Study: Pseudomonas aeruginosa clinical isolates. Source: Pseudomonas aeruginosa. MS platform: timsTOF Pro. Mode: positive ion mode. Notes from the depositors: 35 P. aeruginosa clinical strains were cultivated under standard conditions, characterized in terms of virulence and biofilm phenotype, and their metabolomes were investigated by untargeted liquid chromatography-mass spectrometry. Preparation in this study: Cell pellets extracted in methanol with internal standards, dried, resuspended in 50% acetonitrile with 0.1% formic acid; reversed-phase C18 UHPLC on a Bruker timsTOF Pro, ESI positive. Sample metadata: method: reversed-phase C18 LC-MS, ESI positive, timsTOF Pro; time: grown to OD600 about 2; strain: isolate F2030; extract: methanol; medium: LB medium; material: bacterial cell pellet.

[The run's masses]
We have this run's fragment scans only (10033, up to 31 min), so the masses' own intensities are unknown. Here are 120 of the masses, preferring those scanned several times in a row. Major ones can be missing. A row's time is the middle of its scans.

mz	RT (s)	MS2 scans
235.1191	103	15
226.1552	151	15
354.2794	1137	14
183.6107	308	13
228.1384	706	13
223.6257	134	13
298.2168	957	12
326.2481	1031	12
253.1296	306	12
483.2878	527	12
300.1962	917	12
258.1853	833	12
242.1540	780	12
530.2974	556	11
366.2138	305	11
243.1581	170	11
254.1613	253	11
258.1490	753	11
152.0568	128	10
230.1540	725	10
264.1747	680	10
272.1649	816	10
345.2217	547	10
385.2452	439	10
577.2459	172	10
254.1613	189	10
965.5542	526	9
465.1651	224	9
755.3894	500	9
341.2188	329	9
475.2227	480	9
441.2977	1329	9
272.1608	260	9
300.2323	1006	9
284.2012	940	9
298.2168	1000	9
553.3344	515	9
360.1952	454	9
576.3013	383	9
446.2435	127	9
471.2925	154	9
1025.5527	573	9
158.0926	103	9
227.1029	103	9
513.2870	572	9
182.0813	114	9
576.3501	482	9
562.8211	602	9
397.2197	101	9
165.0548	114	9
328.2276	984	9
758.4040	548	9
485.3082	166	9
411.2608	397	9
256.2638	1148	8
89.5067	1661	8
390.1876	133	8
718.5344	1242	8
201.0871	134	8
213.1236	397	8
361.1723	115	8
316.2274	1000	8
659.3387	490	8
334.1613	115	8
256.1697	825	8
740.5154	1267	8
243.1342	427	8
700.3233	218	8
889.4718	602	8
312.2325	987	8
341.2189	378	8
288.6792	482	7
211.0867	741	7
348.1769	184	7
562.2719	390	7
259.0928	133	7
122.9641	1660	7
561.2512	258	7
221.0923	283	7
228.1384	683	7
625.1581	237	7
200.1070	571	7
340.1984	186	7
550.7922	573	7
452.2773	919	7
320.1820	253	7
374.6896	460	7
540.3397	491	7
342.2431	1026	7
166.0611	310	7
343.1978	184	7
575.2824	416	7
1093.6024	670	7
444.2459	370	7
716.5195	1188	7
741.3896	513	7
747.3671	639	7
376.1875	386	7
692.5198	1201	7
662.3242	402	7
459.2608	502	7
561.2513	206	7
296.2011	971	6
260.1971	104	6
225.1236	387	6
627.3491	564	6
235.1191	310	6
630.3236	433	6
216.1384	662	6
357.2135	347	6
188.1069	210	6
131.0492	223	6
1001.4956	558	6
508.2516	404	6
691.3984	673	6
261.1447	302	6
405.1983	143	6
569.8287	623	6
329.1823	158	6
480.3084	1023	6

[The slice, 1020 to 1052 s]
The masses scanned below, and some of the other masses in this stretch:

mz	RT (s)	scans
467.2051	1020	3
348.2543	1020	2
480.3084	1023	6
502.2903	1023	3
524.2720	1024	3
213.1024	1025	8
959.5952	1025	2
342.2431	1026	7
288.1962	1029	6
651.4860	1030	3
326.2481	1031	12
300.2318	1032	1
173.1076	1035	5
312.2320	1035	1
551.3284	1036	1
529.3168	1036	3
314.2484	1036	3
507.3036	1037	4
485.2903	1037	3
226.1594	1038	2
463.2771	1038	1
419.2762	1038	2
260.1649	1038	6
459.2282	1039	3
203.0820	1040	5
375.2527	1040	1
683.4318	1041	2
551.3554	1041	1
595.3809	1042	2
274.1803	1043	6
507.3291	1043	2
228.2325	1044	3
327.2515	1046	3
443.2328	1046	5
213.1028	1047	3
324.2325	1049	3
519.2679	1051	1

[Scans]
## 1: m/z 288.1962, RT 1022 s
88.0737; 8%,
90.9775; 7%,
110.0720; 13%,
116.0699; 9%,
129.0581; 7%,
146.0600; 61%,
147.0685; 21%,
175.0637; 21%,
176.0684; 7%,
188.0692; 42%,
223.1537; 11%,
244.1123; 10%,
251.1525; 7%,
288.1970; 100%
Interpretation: The ion is C18H26NO2+. Class: Quinolines and derivatives.
Fragment ions: m/z 288.1970 precursor; m/z 175.0637 C10H9NO2+•; m/z 147.0685 C9H9NO+•; m/z 146.0600 C9H8NO+; m/z 129.0581 C9H7N+•; m/z 116.0699 C5H10NO2+

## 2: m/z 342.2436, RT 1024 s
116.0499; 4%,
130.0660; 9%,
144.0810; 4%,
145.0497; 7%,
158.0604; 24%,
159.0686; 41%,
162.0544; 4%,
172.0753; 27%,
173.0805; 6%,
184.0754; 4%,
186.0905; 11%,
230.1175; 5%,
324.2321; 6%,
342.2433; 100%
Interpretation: Likely formula C22H31NO2 ([M+H]+, ion C22H32NO2+).
Fragment ions: m/z 342.2433 precursor; m/z 324.2321 C22H30NO+ loss of H2O; m/z 230.1175 C14H16NO2+; m/z 184.0754 C12H10NO+; m/z 172.0753 C11H10NO+; m/z 162.0544 C9H8NO2+; m/z 159.0686 C10H9NO+•; m/z 158.0604 C10H8NO+; m/z 144.0810 C10H10N+; m/z 130.0660 C9H8N+; m/z 116.0499 C8H6N+

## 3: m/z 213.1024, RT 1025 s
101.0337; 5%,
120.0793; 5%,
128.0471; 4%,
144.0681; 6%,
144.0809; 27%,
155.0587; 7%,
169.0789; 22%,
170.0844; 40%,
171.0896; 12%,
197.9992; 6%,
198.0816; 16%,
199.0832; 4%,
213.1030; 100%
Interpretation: C13H12N2O, seen as [M+H]+. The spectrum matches Harmine, COc1ccc2c(c1)[nH]c1c(C)nccc12 (MSI level 2).
Fragment ions: m/z 213.1030 precursor; m/z 170.0844 C11H10N2+•; m/z 144.0809 C10H10N+ loss of C3H3NO

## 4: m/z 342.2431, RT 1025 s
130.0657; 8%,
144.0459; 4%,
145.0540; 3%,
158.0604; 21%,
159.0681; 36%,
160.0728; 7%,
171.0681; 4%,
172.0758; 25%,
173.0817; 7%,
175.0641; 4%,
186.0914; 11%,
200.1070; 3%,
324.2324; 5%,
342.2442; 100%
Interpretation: Likely formula C22H31NO2 ([M+H]+, ion C22H32NO2+).
Fragment ions: m/z 342.2442 precursor; m/z 324.2324 C22H30NO+ loss of H2O; m/z 200.1070 C13H14NO+; m/z 186.0914 C12H12NO+; m/z 172.0758 C11H10NO+; m/z 171.0681 C11H9NO+•; m/z 159.0681 C10H9NO+•; m/z 158.0604 C10H8NO+; m/z 130.0657 C9H8N+

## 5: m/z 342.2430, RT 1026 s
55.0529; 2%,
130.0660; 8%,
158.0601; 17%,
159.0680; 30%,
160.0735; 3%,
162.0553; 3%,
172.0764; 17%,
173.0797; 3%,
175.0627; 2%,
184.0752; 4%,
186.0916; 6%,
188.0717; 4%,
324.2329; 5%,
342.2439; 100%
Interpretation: Likely formula C22H31NO2 ([M+H]+, ion C22H32NO2+).
Fragment ions: m/z 342.2439 precursor; m/z 324.2329 C22H30NO+ loss of H2O; m/z 188.0717 C11H10NO2+; m/z 186.0916 C12H12NO+; m/z 184.0752 C12H10NO+; m/z 172.0764 C11H10NO+; m/z 162.0553 C9H8NO2+; m/z 159.0680 C10H9NO+•; m/z 158.0601 C10H8NO+; m/z 130.0660 C9H8N+

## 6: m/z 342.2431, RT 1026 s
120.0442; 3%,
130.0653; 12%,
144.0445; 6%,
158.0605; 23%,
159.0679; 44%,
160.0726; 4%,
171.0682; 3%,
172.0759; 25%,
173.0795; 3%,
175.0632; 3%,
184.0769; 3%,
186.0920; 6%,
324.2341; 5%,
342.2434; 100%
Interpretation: Likely formula C22H31NO2 ([M+H]+, ion C22H32NO2+).
Fragment ions: m/z 342.2434 precursor; m/z 186.0920 C12H12NO+; m/z 172.0759 C11H10NO+; m/z 159.0679 C10H9NO+•; m/z 158.0605 C10H8NO+; m/z 144.0445 C9H6NO+; m/z 130.0653 C9H8N+; m/z 120.0442 C7H6NO+

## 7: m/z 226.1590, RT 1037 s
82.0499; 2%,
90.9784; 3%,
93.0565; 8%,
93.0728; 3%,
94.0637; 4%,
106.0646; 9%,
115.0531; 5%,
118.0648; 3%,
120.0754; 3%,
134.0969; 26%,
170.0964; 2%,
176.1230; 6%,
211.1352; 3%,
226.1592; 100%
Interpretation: The ion is C16H20N+.
Fragment ions: m/z 226.1592 precursor; m/z 170.0964 C12H12N+ loss of C4H8; m/z 134.0969 C9H12N+ loss of C7H8; m/z 118.0648 C8H8N+; m/z 106.0646 C7H8N+; m/z 93.0565 C6H7N+•

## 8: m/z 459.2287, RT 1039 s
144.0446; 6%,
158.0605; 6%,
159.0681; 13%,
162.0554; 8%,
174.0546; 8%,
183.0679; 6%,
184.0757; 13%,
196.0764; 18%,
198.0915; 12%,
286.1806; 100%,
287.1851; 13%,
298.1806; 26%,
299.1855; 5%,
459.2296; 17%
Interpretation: Likely formula C28H30N2O4 ([M+H]+, ion C28H31N2O4+).
Fragment ions: m/z 459.2296 precursor; m/z 298.1806 C19H24NO2+; m/z 286.1806 C18H24NO2+; m/z 198.0915 C13H12NO+; m/z 196.0764 C13H10NO+; m/z 184.0757 C12H10NO+; m/z 174.0546 C10H8NO2+; m/z 162.0554 C9H8NO2+; m/z 159.0681 C10H9NO+•; m/z 158.0605 C10H8NO+; m/z 144.0446 C9H6NO+

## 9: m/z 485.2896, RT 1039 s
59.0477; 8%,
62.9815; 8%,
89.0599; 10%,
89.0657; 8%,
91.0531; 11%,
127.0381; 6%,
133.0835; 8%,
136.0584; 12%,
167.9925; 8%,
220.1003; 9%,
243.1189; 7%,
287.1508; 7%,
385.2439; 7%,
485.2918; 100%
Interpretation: Low-mass fragments fit 89.0599 C4H9O2+.

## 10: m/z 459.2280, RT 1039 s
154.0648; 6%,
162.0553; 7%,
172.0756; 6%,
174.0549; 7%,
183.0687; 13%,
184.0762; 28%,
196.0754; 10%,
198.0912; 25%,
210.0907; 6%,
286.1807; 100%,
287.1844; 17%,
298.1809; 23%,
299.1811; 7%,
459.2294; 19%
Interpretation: Likely formula C28H30N2O4 ([M+H]+, ion C28H31N2O4+).
Fragment ions: m/z 459.2294 precursor; m/z 298.1809 C19H24NO2+; m/z 286.1807 C18H24NO2+; m/z 210.0907 C14H12NO+; m/z 198.0912 C13H12NO+; m/z 196.0754 C13H10NO+; m/z 184.0762 C12H10NO+; m/z 183.0687 C12H9NO+•; m/z 174.0549 C10H8NO2+; m/z 172.0756 C11H10NO+; m/z 162.0553 C9H8NO2+; m/z 154.0648 C11H8N+

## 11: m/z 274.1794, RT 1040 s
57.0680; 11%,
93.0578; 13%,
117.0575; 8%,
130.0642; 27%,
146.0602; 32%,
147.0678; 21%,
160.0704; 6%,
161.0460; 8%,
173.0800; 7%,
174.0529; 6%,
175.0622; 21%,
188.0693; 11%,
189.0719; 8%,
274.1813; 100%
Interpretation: Likely formula C17H23NO2 ([M+H]+, ion C17H24NO2+).
Fragment ions: m/z 274.1813 precursor; m/z 175.0622 C10H9NO2+•; m/z 147.0678 C9H9NO+•; m/z 146.0602 C9H8NO+; m/z 130.0642 C9H8N+; m/z 117.0575 C8H7N+•; m/z 93.0578 C6H7N+•

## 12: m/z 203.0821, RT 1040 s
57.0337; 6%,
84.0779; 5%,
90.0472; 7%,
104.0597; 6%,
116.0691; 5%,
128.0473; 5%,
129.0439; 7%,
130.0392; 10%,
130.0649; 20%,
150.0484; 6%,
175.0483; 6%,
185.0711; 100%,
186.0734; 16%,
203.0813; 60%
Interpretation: Likely Vasicinone, O=c1c2ccccc2nc2n1CCC2O (C11H10N2O2, [M+H]+). This scan alone may not settle the call.
Fragment ions: m/z 203.0813 precursor; m/z 185.0711 C11H9N2O+ loss of H2O; m/z 130.0649 C9H8N+ loss of C2H3NO2; m/z 129.0439 C8H5N2+ loss of C3H6O2; m/z 57.0337 C3H5O+
Ranked candidates for C11H10N2O2 [M+H]+: Vasicinone, O=c1c2ccccc2nc2n1CCC2O (75%); other (25%)

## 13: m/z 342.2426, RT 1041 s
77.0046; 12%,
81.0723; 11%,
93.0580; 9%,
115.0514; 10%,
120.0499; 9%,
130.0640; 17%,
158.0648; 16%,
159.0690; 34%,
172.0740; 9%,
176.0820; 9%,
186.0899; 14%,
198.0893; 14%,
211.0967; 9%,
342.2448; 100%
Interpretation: Tentative composition C22H32NO2+.

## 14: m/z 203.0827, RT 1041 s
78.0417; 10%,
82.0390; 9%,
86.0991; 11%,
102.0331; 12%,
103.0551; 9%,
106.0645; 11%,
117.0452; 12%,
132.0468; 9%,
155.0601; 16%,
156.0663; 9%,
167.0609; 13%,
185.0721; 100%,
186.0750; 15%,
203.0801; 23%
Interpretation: Precursor loses H2O to 185.0721, 2 H2O to 167.0609. Low-mass fragments fit 117.0452 C7H5N2+.

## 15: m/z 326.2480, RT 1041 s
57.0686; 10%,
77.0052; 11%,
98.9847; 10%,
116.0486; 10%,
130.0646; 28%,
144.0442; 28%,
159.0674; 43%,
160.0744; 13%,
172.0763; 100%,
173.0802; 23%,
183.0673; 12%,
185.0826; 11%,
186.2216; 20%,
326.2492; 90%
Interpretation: Likely formula C22H31NO ([M+H]+, ion C22H32NO+). Class: Quinolines and derivatives.
Fragment ions: m/z 326.2492 precursor; m/z 172.0763 C11H10NO+; m/z 159.0674 C10H9NO+•; m/z 144.0442 C9H6NO+; m/z 130.0646 C9H8N+; m/z 116.0486 C8H6N+

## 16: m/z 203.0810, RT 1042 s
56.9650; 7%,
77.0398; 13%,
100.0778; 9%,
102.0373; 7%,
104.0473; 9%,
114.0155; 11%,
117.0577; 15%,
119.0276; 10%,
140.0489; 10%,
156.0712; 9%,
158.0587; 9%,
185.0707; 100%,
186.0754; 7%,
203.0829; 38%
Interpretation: Likely Vasicinone, O=c1c2ccccc2nc2n1CCC2O (C11H10N2O2, [M+H]+). Class: Diazanaphthalenes.
Fragment ions: m/z 203.0829 precursor; m/z 185.0707 C11H9N2O+ loss of H2O; m/z 140.0489 C10H6N+ loss of CH5NO2; m/z 117.0577 C8H7N+•
Ranked candidates for C11H10N2O2 [M+H]+: Vasicinone, O=c1c2ccccc2nc2n1CCC2O (84%); other (16%)

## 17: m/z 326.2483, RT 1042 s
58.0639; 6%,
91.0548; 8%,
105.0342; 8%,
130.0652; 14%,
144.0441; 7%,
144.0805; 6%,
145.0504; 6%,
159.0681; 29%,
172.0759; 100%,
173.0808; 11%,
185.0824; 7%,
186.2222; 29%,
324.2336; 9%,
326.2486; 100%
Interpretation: Likely formula C22H31NO ([M+H]+, ion C22H32NO+). Class: Quinolines and derivatives.
Fragment ions: m/z 326.2486 precursor; m/z 172.0759 C11H10NO+; m/z 159.0681 C10H9NO+•; m/z 144.0805 C10H10N+; m/z 144.0441 C9H6NO+; m/z 130.0652 C9H8N+; m/z 105.0342 C7H5O+; m/z 91.0548 C7H7+

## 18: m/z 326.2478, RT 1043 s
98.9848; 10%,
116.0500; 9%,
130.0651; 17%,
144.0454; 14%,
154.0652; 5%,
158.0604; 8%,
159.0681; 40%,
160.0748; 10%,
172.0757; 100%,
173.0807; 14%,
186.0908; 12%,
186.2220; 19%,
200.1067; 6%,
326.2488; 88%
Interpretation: Likely formula C22H31NO ([M+H]+, ion C22H32NO+).
Fragment ions: m/z 326.2488 precursor; m/z 200.1067 C13H14NO+; m/z 186.0908 C12H12NO+; m/z 172.0757 C11H10NO+; m/z 159.0681 C10H9NO+•; m/z 158.0604 C10H8NO+; m/z 154.0652 C11H8N+; m/z 144.0454 C9H6NO+; m/z 130.0651 C9H8N+; m/z 116.0500 C8H6N+

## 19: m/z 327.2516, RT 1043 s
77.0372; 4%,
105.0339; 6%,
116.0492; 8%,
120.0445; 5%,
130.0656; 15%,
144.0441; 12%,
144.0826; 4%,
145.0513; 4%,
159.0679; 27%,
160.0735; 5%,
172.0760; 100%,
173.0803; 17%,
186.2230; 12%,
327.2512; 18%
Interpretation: Low-mass fragments fit 116.0492 C8H6N+.

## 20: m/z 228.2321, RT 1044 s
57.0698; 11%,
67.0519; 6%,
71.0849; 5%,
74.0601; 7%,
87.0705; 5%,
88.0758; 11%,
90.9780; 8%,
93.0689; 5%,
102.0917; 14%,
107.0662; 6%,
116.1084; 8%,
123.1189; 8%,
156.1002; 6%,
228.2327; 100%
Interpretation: [M+H]+ of C14H29NO; a weak lead is Tetradecanamide, CCCCCCCCCCCCCC(N)=O or something close to it.

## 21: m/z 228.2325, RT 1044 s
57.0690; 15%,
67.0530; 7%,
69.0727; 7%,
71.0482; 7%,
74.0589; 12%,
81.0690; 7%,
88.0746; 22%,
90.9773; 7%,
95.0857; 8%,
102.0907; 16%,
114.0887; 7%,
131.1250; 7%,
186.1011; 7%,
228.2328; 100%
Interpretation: The ion is C14H30NO+.

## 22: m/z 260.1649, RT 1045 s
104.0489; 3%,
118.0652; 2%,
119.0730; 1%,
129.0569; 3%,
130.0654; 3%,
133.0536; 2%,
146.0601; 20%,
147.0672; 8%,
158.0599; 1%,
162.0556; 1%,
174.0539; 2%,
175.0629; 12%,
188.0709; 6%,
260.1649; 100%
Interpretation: Likely 2-heptyl-3-hydroxy-4(1H)-Quinolone, CCCCCCCc1nc2ccccc2c(O)c1O (C16H21NO2, [M+H]+).
Fragment ions: m/z 260.1649 precursor; m/z 188.0709 C11H10NO2+ loss of C5H12; m/z 175.0629 C10H9NO2+•; m/z 162.0556 C9H8NO2+ loss of C7H14; m/z 158.0599 C10H8NO+; m/z 147.0672 C9H9NO+•; m/z 146.0601 C9H8NO+; m/z 130.0654 C9H8N+; m/z 129.0569 C9H7N+•; m/z 118.0652 C8H8N+; m/z 104.0489 C7H6N+
Ranked candidates for C16H21NO2 [M+H]+: 2-heptyl-3-hydroxy-4(1H)-Quinolone, CCCCCCCc1nc2ccccc2c(O)c1O (71%); other (29%)

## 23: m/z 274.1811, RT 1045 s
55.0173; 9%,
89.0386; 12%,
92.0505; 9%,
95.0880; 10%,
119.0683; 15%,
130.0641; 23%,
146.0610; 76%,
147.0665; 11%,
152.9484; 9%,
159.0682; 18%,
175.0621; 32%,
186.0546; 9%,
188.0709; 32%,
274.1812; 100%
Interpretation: Tentative composition C17H24NO2+.
Fragment ions: m/z 274.1812 precursor; m/z 188.0709 C11H10NO2+ loss of C6H14; m/z 175.0621 C10H9NO2+•; m/z 159.0682 C10H9NO+•; m/z 146.0610 C9H8NO+; m/z 89.0386 C7H5+; m/z 55.0173 C3H3O+
Ranked candidates for C17H23NO2 [M+H]+: 2-heptyl-1-methoxy-4(1H)-quinolinone, CCCCCCCc1cc(=O)c2ccccc2n1OC (5%); 3-hydroxy-2-octyl-1H-quinolin-4-one, CCCCCCCCc1nc2ccccc2c(O)c1O (in silico) (4%); 4-hydroxy-3-octyl-1H-quinolin-2-one, CCCCCCCCc1c(O)c2ccccc2[nH]c1=O (4%); other (87%)

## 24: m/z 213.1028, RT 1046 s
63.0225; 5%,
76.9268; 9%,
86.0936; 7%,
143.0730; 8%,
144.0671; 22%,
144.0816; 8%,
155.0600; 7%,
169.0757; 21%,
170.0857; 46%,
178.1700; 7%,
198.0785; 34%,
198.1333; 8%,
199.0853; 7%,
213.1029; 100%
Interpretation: The ion is C13H13N2O+. This scan alone may not settle the call.

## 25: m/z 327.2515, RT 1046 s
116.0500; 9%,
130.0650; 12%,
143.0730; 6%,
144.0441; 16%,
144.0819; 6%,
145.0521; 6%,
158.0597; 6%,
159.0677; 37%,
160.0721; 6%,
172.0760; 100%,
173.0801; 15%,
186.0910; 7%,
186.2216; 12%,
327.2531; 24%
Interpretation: Likely formula C22H31NO ([M+H]+, ion C22H32NO+). What was isolated is the M+1 isotope of that ion.

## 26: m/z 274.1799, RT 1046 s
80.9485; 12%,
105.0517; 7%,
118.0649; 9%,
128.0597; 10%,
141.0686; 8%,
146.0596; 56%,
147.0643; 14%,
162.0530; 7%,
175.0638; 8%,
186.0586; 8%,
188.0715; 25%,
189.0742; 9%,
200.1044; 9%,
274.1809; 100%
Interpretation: Likely formula C17H23NO2 ([M+H]+, ion C17H24NO2+).
Fragment ions: m/z 274.1809 precursor; m/z 188.0715 C11H10NO2+ loss of C6H14; m/z 175.0638 C10H9NO2+•; m/z 146.0596 C9H8NO+; m/z 118.0649 C8H8N+
Ranked candidates for C17H23NO2 [M+H]+: 2-heptyl-1-methoxy-4(1H)-quinolinone, CCCCCCCc1cc(=O)c2ccccc2n1OC (6%); 4-hydroxy-3-octyl-1H-quinolin-2-one, CCCCCCCCc1c(O)c2ccccc2[nH]c1=O (5%); other (89%)

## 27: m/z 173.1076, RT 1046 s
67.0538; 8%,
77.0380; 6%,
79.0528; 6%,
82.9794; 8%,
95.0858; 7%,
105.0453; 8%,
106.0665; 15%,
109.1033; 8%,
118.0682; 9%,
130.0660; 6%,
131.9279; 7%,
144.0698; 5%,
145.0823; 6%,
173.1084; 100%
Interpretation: Tentative composition C11H13N2+.

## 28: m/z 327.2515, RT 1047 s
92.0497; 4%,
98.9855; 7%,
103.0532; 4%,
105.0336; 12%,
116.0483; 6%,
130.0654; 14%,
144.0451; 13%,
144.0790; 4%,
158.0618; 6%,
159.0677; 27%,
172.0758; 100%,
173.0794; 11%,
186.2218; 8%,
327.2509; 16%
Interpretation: Likely formula C22H31NO ([M+H]+, ion C22H32NO+). Class: Quinolines and derivatives. What was isolated is the M+1 isotope of that ion.

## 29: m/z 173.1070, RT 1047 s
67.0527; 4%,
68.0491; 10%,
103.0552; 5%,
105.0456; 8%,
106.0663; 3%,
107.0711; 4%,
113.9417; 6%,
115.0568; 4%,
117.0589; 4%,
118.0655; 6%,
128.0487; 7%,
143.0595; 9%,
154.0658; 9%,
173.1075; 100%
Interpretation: Tentative composition C11H13N2+. This scan alone may not settle the call.
Fragment ions: m/z 173.1075 precursor; m/z 143.0595 C9H7N2+ loss of C2H6; m/z 128.0487 C9H6N+ loss of C2H7N; m/z 118.0655 C8H8N+ loss of C3H5N; m/z 105.0456 C6H5N2+ loss of C5H8; m/z 103.0552 C8H7+ loss of C3H6N2; m/z 68.0491 C4H6N+

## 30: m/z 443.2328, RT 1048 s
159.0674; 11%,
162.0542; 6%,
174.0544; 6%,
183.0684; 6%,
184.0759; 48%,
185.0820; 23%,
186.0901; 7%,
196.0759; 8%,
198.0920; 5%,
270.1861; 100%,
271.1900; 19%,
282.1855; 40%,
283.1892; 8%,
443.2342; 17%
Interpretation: Ranked ion formulas (unconfirmed): C20H35N4O5S+, score 0.16.

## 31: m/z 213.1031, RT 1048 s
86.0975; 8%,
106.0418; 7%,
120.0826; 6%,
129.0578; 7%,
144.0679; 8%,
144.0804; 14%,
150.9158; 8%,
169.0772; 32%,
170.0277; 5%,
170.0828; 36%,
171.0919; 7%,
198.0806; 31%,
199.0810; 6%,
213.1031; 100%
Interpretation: The ion is C13H13N2O+. This scan alone may not settle the call.

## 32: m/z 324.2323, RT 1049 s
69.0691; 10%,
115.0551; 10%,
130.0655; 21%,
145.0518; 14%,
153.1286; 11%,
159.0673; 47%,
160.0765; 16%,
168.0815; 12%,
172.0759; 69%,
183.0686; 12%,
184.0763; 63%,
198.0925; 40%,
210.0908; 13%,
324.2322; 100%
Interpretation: Low-mass fragments fit 168.0815 C12H10N+, 130.0655 C9H8N+.

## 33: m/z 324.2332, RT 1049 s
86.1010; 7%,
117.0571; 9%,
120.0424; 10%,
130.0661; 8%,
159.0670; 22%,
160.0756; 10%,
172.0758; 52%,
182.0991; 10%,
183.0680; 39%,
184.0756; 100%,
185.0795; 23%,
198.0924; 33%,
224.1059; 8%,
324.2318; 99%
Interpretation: Ranked ion formulas (unconfirmed): C22H30NO+, score 0.28.

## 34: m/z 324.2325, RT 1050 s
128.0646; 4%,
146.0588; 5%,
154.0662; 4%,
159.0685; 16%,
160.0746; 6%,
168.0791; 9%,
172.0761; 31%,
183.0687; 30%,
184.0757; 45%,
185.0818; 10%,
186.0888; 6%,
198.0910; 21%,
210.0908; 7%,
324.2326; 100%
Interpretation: Ranked ion formulas (unconfirmed): C22H30NO+, score 0.92. The first would be C22H29NO as [M+H]+. Assuming C22H30NO+: fragments: 210.0908 C14H12NO+, 198.0910 C13H12NO+, 184.0757 C12H10NO+, 172.0761 C11H10NO+, 154.0662 C11H8N+.

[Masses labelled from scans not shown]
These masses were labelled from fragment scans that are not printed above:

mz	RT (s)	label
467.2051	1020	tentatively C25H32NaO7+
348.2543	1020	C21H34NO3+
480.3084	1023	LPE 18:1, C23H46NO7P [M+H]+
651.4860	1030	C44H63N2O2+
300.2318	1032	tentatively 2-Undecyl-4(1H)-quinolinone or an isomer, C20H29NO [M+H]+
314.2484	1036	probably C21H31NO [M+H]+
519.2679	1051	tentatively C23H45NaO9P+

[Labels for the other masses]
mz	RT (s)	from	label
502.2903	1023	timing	probably [M+Na]+ of the molecule that gives 480.3084 (LPE 18:1)
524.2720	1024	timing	probably [M+2Na-H]+ of the molecule that gives 480.3084 (LPE 18:1)
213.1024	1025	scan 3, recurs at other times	putatively Harmine, C13H12N2O [M+H]+ (perhaps background, or a peak's tail)
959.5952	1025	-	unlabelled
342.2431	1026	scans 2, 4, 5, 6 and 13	probably C22H31NO2 [M+H]+
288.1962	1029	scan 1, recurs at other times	C18H26NO2+ (perhaps background, or a peak's tail)
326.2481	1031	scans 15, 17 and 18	probably C22H31NO [M+H]+
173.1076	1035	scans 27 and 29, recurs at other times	tentatively C11H13N2+ (perhaps background, or a peak's tail)
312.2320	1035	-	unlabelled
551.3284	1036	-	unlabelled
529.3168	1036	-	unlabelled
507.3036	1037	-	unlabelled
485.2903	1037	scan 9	unlabelled
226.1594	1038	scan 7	C16H20N+
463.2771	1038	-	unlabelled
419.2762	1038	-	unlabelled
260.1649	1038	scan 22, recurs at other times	likely 2-heptyl-3-hydroxy-4(1H)-Quinolone, C16H21NO2 [M+H]+ (perhaps background, or a peak's tail)
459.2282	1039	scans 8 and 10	probably C28H30N2O4 [M+H]+
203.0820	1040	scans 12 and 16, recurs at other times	likely Vasicinone, C11H10N2O2 [M+H]+ (perhaps background, or a peak's tail)
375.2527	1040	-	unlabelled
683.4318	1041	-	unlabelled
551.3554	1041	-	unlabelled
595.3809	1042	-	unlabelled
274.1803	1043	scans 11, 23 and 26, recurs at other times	probably C17H23NO2 [M+H]+ (perhaps background, or a peak's tail)
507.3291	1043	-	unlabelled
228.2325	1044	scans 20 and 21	tentatively Tetradecanamide or an isomer, C14H29NO [M+H]+, usually a lab contaminant
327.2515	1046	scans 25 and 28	perhaps an isotope peak of C22H32NO+
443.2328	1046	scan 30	unlabelled
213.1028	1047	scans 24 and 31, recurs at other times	probably C13H13N2O+ (perhaps background, or a peak's tail)
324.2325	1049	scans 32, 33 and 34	unlabelled

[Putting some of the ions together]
- At 1023 s, 3 masses probably come from one molecule, LPE 18:1 (C23H46NO7P): 480.3084 [M+H]+, 502.2903 [M+Na]+ and 524.2720 [M+2Na-H]+.